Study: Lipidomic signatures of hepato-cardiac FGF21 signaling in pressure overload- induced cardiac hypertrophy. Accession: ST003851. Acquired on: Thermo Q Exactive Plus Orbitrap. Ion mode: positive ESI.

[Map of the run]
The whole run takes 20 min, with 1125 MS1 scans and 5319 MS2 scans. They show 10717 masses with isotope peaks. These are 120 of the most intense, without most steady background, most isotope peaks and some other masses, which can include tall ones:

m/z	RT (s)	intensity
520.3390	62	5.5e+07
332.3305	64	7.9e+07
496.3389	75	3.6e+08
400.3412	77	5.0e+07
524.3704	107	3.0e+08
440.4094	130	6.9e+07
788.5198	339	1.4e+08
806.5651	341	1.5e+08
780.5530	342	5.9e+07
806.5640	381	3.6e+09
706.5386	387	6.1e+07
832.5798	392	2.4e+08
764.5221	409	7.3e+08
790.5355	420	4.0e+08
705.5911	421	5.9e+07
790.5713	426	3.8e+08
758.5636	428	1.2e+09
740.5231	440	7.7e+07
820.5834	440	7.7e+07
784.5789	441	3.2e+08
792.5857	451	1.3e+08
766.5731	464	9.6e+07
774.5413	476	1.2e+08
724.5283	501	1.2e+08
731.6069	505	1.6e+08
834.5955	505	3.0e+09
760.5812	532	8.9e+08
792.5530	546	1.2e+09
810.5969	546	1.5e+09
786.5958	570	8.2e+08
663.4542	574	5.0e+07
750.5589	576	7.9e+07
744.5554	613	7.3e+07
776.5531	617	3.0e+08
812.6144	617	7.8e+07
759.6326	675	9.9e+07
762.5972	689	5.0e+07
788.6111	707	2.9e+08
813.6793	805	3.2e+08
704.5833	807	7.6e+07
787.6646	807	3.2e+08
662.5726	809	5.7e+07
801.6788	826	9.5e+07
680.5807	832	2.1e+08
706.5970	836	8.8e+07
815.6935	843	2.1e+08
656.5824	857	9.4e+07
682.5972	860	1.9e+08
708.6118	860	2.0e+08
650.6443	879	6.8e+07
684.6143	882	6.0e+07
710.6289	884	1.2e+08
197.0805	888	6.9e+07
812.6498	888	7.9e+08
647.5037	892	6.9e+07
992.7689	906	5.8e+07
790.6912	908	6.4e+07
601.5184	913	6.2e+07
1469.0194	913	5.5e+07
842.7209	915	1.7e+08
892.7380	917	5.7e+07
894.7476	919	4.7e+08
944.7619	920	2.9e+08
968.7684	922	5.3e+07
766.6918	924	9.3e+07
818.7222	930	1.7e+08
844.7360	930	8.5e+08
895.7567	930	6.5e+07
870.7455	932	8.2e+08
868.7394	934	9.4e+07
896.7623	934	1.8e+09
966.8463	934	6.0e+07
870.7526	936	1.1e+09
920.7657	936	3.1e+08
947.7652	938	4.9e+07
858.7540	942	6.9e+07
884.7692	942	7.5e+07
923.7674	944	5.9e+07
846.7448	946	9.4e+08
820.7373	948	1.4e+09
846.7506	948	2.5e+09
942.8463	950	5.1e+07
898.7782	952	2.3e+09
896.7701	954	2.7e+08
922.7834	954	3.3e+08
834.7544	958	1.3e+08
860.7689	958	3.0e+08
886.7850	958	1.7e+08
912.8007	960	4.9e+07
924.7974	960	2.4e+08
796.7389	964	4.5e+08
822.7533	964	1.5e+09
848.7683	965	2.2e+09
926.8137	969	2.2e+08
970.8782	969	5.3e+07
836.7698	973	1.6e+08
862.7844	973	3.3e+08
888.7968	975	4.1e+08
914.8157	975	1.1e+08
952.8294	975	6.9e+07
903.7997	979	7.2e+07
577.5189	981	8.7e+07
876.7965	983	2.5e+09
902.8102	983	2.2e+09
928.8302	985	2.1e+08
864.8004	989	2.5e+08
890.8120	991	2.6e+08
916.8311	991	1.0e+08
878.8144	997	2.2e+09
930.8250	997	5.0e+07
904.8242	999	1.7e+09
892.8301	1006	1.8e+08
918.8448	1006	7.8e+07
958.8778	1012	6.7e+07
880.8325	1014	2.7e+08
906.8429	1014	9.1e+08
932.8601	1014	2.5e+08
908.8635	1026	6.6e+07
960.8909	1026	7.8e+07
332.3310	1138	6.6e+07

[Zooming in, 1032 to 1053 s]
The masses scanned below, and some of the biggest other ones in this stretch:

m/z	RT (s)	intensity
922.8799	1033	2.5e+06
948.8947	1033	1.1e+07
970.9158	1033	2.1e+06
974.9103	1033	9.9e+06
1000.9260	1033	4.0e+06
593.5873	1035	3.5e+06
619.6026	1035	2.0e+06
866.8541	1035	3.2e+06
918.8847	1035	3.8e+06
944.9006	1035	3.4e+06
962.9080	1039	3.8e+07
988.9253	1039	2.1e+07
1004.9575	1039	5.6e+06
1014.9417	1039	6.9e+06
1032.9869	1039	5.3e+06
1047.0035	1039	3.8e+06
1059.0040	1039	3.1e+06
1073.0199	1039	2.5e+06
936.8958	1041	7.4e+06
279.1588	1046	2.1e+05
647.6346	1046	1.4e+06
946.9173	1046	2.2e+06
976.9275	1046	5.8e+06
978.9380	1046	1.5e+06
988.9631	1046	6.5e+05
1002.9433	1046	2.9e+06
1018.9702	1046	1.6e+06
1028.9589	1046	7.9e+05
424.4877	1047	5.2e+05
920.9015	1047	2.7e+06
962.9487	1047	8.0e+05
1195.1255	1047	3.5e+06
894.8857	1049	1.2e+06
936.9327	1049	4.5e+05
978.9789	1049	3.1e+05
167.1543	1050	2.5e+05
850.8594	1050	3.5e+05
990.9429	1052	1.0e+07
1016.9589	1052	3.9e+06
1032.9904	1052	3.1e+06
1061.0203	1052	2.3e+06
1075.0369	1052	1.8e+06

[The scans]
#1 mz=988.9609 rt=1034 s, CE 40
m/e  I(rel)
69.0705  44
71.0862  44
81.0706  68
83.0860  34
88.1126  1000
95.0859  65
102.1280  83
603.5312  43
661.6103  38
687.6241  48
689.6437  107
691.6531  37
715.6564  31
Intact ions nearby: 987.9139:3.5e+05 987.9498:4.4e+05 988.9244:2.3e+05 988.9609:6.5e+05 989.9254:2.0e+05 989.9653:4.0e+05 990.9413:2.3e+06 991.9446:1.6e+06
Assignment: Fragments with one fitting formula: 102.1280 C6H16N+, 95.0859 C7H11+, 88.1126 C5H14N+, 81.0706 C6H9+. No formula scored well. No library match.

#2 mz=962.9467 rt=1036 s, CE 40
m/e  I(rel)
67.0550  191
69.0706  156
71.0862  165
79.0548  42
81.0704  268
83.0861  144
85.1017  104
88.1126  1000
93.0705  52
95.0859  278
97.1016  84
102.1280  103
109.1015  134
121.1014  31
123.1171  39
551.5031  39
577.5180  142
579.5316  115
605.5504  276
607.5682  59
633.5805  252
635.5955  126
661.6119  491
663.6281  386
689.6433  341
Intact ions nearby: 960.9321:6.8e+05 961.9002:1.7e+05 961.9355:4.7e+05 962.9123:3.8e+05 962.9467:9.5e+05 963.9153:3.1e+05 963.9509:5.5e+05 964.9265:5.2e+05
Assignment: Fragments with one fitting formula: 109.1015 C8H13+, 102.1280 C6H16N+, 97.1016 C7H13+, 95.0859 C7H11+, 93.0705 C7H9+, 88.1126 C5H14N+, 85.1017 C6H13+, 83.0861 C6H11+, 81.0704 C6H9+, 71.0862 C5H11+, 69.0706 C5H9+, 67.0550 C5H7+. No formula scored well. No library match.

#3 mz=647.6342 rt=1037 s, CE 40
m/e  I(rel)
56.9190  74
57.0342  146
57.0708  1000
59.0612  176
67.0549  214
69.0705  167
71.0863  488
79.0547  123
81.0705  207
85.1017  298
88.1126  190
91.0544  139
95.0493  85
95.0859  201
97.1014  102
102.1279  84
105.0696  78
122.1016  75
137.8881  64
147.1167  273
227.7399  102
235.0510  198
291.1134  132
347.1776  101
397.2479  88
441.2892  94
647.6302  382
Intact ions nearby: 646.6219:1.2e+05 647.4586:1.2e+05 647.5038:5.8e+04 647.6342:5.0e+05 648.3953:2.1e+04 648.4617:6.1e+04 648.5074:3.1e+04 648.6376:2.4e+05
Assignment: Fragments with one fitting formula: 147.1167 C11H15+, 105.0696 C8H9+, 102.1279 C6H16N+, 97.1014 C7H13+, 95.0859 C7H11+, 91.0544 C7H7+, 88.1126 C5H14N+, 85.1017 C6H13+, 81.0705 C6H9+, 79.0547 C6H7+, 71.0863 C5H11+, 69.0705 C5H9+, 67.0549 C5H7+, 59.0612 C2H7N2+, 57.0708 C4H9+, 57.0342 C3H5O+. No formula scored well. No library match.

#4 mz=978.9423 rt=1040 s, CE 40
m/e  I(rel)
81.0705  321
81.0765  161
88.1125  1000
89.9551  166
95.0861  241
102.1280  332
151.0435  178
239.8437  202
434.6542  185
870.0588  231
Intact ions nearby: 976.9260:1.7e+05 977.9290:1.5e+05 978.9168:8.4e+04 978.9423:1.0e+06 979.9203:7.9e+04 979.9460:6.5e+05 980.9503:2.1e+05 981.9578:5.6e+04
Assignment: Best ion formula, uncertain: C62H124NO6+. (p = 0.71). Class: Glycerolipids.
Fragment ions:
81.0705: C6H9+
95.0861: C7H11+

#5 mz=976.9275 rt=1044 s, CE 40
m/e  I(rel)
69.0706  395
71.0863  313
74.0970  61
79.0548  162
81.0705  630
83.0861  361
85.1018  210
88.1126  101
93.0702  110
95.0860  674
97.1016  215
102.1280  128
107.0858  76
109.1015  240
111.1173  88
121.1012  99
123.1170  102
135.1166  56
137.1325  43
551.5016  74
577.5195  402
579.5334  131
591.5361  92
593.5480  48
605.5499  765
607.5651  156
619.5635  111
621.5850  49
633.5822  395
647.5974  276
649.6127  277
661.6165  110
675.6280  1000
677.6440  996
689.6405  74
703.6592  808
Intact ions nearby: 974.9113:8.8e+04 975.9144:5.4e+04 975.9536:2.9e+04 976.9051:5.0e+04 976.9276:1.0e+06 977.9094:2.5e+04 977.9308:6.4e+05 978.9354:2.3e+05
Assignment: The ion is C62H122NO6+. (p = 0.99). Class: Glycerolipids.
Fragment ions:
69.0706: C5H9+
71.0863: C5H11+
79.0548: C6H7+
81.0705: C6H9+
83.0861: C6H11+
85.1018: C6H13+
93.0702: C7H9+
95.0860: C7H11+
97.1016: C7H13+
107.0858: C8H11+
109.1015: C8H13+
111.1173: C8H15+
121.1012: C9H13+
123.1170: C9H15+
135.1166: C10H15+
137.1325: C10H17+
577.5195: C37H69O4+
579.5334: C37H71O4+
591.5361: C38H71O4+
605.5499: C39H73O4+
607.5651: C39H75O4+
621.5850: C40H77O4+
633.5822: C41H77O4+
647.5974: C42H79O4+
649.6127: C42H81O4+
661.6165: C43H81O4+
675.6280: C44H83O4+
677.6440: C44H85O4+
703.6592: C46H87O4+

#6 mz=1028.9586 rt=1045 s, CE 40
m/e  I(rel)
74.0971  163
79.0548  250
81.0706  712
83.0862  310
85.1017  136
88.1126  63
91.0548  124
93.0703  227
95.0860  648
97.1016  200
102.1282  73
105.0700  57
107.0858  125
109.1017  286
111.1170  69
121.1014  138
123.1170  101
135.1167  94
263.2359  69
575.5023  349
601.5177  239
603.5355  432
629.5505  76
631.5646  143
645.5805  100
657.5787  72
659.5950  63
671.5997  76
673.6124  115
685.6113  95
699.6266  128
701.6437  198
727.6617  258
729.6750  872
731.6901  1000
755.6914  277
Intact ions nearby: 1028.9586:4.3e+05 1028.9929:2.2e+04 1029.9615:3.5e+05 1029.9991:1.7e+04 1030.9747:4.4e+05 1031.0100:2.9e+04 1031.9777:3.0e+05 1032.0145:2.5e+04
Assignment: Best ion formula, uncertain: C66H126NO6+.
Fragment ions:
79.0548: C6H7+
81.0706: C6H9+
83.0862: C6H11+
85.1017: C6H13+
91.0548: C7H7+
93.0703: C7H9+
95.0860: C7H11+
97.1016: C7H13+
105.0700: C8H9+
107.0858: C8H11+
109.1017: C8H13+
111.1170: C8H15+
121.1014: C9H13+
123.1170: C9H15+
135.1167: C10H15+
575.5023: C37H67O4+
601.5177: C39H69O4+
603.5355: C39H71O4+
629.5505: C41H73O4+
631.5646: C41H75O4+
645.5805: C42H77O4+
671.5997: C44H79O4+
673.6124: C44H81O4+
685.6113: C45H81O4+
699.6266: C46H83O4+
701.6437: C46H85O4+
727.6617: C48H87O4+
729.6750: C48H89O4+
731.6901: C48H91O4+
755.6914: C50H91O4+

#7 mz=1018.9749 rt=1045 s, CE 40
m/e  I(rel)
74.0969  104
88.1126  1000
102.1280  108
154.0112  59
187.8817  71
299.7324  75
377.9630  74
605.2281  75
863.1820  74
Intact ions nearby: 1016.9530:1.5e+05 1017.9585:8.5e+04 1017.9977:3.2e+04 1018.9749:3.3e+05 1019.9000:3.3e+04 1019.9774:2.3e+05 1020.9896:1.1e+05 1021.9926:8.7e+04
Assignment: Fragments with one fitting formula: 102.1280 C6H16N+, 88.1126 C5H14N+, 74.0969 C4H12N+. No formula scored well. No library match.

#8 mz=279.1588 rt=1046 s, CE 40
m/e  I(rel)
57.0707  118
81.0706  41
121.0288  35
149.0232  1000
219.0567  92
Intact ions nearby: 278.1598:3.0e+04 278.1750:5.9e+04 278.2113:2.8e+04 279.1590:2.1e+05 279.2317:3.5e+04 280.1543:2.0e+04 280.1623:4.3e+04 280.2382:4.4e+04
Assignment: [M+H]+ of C16H22O4; probably Dibutyl phthalate, CCCCOC(=O)c1ccccc1C(=O)OCCCC or a near isomer. (p = 0.82). Class: Benzene and substituted derivatives.
Fragment ions:
57.0707: C4H9+
81.0706: C6H9+
149.0232: C8H5O3+

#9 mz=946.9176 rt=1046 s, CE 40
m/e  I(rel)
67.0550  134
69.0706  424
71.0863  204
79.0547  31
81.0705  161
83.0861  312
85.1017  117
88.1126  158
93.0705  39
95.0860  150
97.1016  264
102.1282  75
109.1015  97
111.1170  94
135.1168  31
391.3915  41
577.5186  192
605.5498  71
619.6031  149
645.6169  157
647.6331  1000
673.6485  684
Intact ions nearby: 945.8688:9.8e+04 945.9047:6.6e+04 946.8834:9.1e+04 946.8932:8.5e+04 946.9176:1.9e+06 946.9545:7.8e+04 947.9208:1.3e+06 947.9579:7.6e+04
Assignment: The ion is C61H120NO5+. (p = 0.98). Class: Glycerolipids.
Fragment ions:
67.0550: C5H7+
69.0706: C5H9+
71.0863: C5H11+
81.0705: C6H9+
83.0861: C6H11+
85.1017: C6H13+
95.0860: C7H11+
97.1016: C7H13+
109.1015: C8H13+
111.1170: C8H15+
577.5186: C37H69O4+
605.5498: C39H73O4+
619.6031: C41H79O3+
645.6169: C43H81O3+
647.6331: C43H83O3+
673.6485: C45H85O3+

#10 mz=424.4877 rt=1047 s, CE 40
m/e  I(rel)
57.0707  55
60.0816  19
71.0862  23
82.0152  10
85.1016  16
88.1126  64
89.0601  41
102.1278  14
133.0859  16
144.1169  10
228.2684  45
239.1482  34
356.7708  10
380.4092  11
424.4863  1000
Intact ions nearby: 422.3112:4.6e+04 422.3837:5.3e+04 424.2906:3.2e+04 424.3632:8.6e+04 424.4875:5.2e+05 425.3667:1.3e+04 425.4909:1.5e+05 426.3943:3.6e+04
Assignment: Best ion formula, uncertain: C29H62N+. The call may need more than this one scan. (p = 0.59).
Candidates, with the chance of each:
N-methyl-N-tetradecyltetradecan-1-amine, CCCCCCCCCCCCCCN(C)CCCCCCCCCCCCCC as [M+H]+ (8%)
butyl-didodecyl-methylazanium, CCCCCCCCCCCC[N+](C)(CCCC)CCCCCCCCCCCC as [M]+ (3%)
none of these (89%)
Fragment ions:
57.0707: C4H9+
60.0816: C3H10N+
71.0862: C5H11+
85.1016: C6H13+
88.1126: C5H14N+
102.1278: C6H16N+
228.2684: C15H34N+
424.4863: C29H62N+ precursor

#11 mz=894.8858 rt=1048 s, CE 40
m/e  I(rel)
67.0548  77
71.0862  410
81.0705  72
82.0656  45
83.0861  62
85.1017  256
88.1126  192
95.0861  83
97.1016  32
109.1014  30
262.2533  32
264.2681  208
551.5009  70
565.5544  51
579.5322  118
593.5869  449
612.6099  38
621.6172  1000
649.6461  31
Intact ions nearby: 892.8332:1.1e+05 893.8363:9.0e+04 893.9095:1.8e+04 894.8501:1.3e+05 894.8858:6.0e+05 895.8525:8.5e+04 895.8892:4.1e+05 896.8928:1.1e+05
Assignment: Best ion formula, uncertain: C57H116NO5+. (p = 0.85). Class: Glycerolipids.
Fragment ions:
67.0548: C5H7+
71.0862: C5H11+
81.0705: C6H9+
83.0861: C6H11+
85.1017: C6H13+
95.0861: C7H11+
264.2681: C18H34N+
565.5544: C37H73O3+
593.5869: C39H77O3+
621.6172: C41H81O3+

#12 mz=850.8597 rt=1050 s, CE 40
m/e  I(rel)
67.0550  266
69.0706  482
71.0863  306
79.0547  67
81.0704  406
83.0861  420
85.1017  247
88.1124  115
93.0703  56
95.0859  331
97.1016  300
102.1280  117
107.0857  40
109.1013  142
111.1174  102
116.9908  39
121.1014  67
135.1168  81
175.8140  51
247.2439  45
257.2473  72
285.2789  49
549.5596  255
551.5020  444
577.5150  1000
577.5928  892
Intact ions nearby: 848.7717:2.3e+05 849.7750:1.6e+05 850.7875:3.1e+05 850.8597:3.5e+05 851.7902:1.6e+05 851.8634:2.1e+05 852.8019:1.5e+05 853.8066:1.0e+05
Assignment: Fragments with one fitting formula: 135.1168 C10H15+, 121.1014 C9H13+, 111.1174 C8H15+, 109.1013 C8H13+, 102.1280 C6H16N+, 97.1016 C7H13+, 95.0859 C7H11+, 93.0703 C7H9+, 88.1124 C5H14N+, 85.1017 C6H13+, 83.0861 C6H11+, 81.0704 C6H9+, 79.0547 C6H7+, 71.0863 C5H11+, 69.0706 C5H9+, 67.0550 C5H7+. No formula scored well. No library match.

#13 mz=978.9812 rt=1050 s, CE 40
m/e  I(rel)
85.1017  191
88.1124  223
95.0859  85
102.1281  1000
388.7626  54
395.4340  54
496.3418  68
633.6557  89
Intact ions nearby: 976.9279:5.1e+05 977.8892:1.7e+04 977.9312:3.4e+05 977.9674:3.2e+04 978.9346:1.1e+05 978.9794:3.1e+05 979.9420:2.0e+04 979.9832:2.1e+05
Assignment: Fragments with one fitting formula: 102.1281 C6H16N+, 95.0859 C7H11+, 88.1124 C5H14N+, 85.1017 C6H13+. No formula scored well. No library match.

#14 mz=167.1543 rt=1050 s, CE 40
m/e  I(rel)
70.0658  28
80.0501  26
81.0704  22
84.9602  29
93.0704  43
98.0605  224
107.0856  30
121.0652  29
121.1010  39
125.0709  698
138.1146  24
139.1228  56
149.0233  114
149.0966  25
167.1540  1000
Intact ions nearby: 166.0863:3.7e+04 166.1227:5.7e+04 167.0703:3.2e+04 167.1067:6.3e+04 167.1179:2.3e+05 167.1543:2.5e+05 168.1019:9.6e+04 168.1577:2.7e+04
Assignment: Best ion formula, uncertain: C10H19N2+. The spectrum may be mixed.

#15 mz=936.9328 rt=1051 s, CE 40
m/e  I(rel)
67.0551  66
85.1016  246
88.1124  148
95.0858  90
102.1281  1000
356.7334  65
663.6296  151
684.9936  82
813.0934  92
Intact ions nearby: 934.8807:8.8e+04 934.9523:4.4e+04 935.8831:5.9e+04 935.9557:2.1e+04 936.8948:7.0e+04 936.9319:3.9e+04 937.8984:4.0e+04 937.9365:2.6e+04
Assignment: Fragments with one fitting formula: 102.1281 C6H16N+, 95.0858 C7H11+, 88.1124 C5H14N+, 85.1016 C6H13+, 67.0551 C5H7+. No formula scored well. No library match. The spectrum may be mixed.

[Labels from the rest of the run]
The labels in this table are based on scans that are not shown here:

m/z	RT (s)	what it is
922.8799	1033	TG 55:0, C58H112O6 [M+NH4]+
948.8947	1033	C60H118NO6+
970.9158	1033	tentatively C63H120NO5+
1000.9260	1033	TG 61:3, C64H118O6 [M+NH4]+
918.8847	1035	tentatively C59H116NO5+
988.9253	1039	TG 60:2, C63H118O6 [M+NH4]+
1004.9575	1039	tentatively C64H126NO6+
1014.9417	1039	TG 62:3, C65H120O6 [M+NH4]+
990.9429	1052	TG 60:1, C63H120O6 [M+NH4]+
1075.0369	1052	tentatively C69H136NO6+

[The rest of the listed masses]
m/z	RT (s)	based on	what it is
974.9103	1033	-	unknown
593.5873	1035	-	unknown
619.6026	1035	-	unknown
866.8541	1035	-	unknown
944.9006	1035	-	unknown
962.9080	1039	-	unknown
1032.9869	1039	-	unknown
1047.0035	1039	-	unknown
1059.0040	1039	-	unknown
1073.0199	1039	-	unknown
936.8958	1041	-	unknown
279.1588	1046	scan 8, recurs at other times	likely Dibutyl phthalate or an isomer, C16H22O4 [M+H]+, usually a lab contaminant (perhaps background, or a peak's tail)
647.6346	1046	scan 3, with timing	probably an in-source fragment of the molecule that gives 946.9173 (C61H120NO5+)
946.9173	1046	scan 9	C61H120NO5+
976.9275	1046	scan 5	C62H122NO6+
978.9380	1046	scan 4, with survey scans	probably an isotope peak of 976.9275, and not the ion that its scan alone suggests
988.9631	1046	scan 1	unknown
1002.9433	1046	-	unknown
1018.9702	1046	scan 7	unknown
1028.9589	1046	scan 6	tentatively C66H126NO6+
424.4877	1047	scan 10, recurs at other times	tentatively C29H62N+ (perhaps background, or a peak's tail)
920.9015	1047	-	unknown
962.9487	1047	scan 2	unknown
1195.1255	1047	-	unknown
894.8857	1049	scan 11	tentatively C57H116NO5+
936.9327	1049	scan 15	unknown
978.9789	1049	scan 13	unknown
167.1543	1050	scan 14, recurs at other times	tentatively C10H19N2+ (the spectrum may be mixed) (perhaps background, or a peak's tail)
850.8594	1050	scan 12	unknown
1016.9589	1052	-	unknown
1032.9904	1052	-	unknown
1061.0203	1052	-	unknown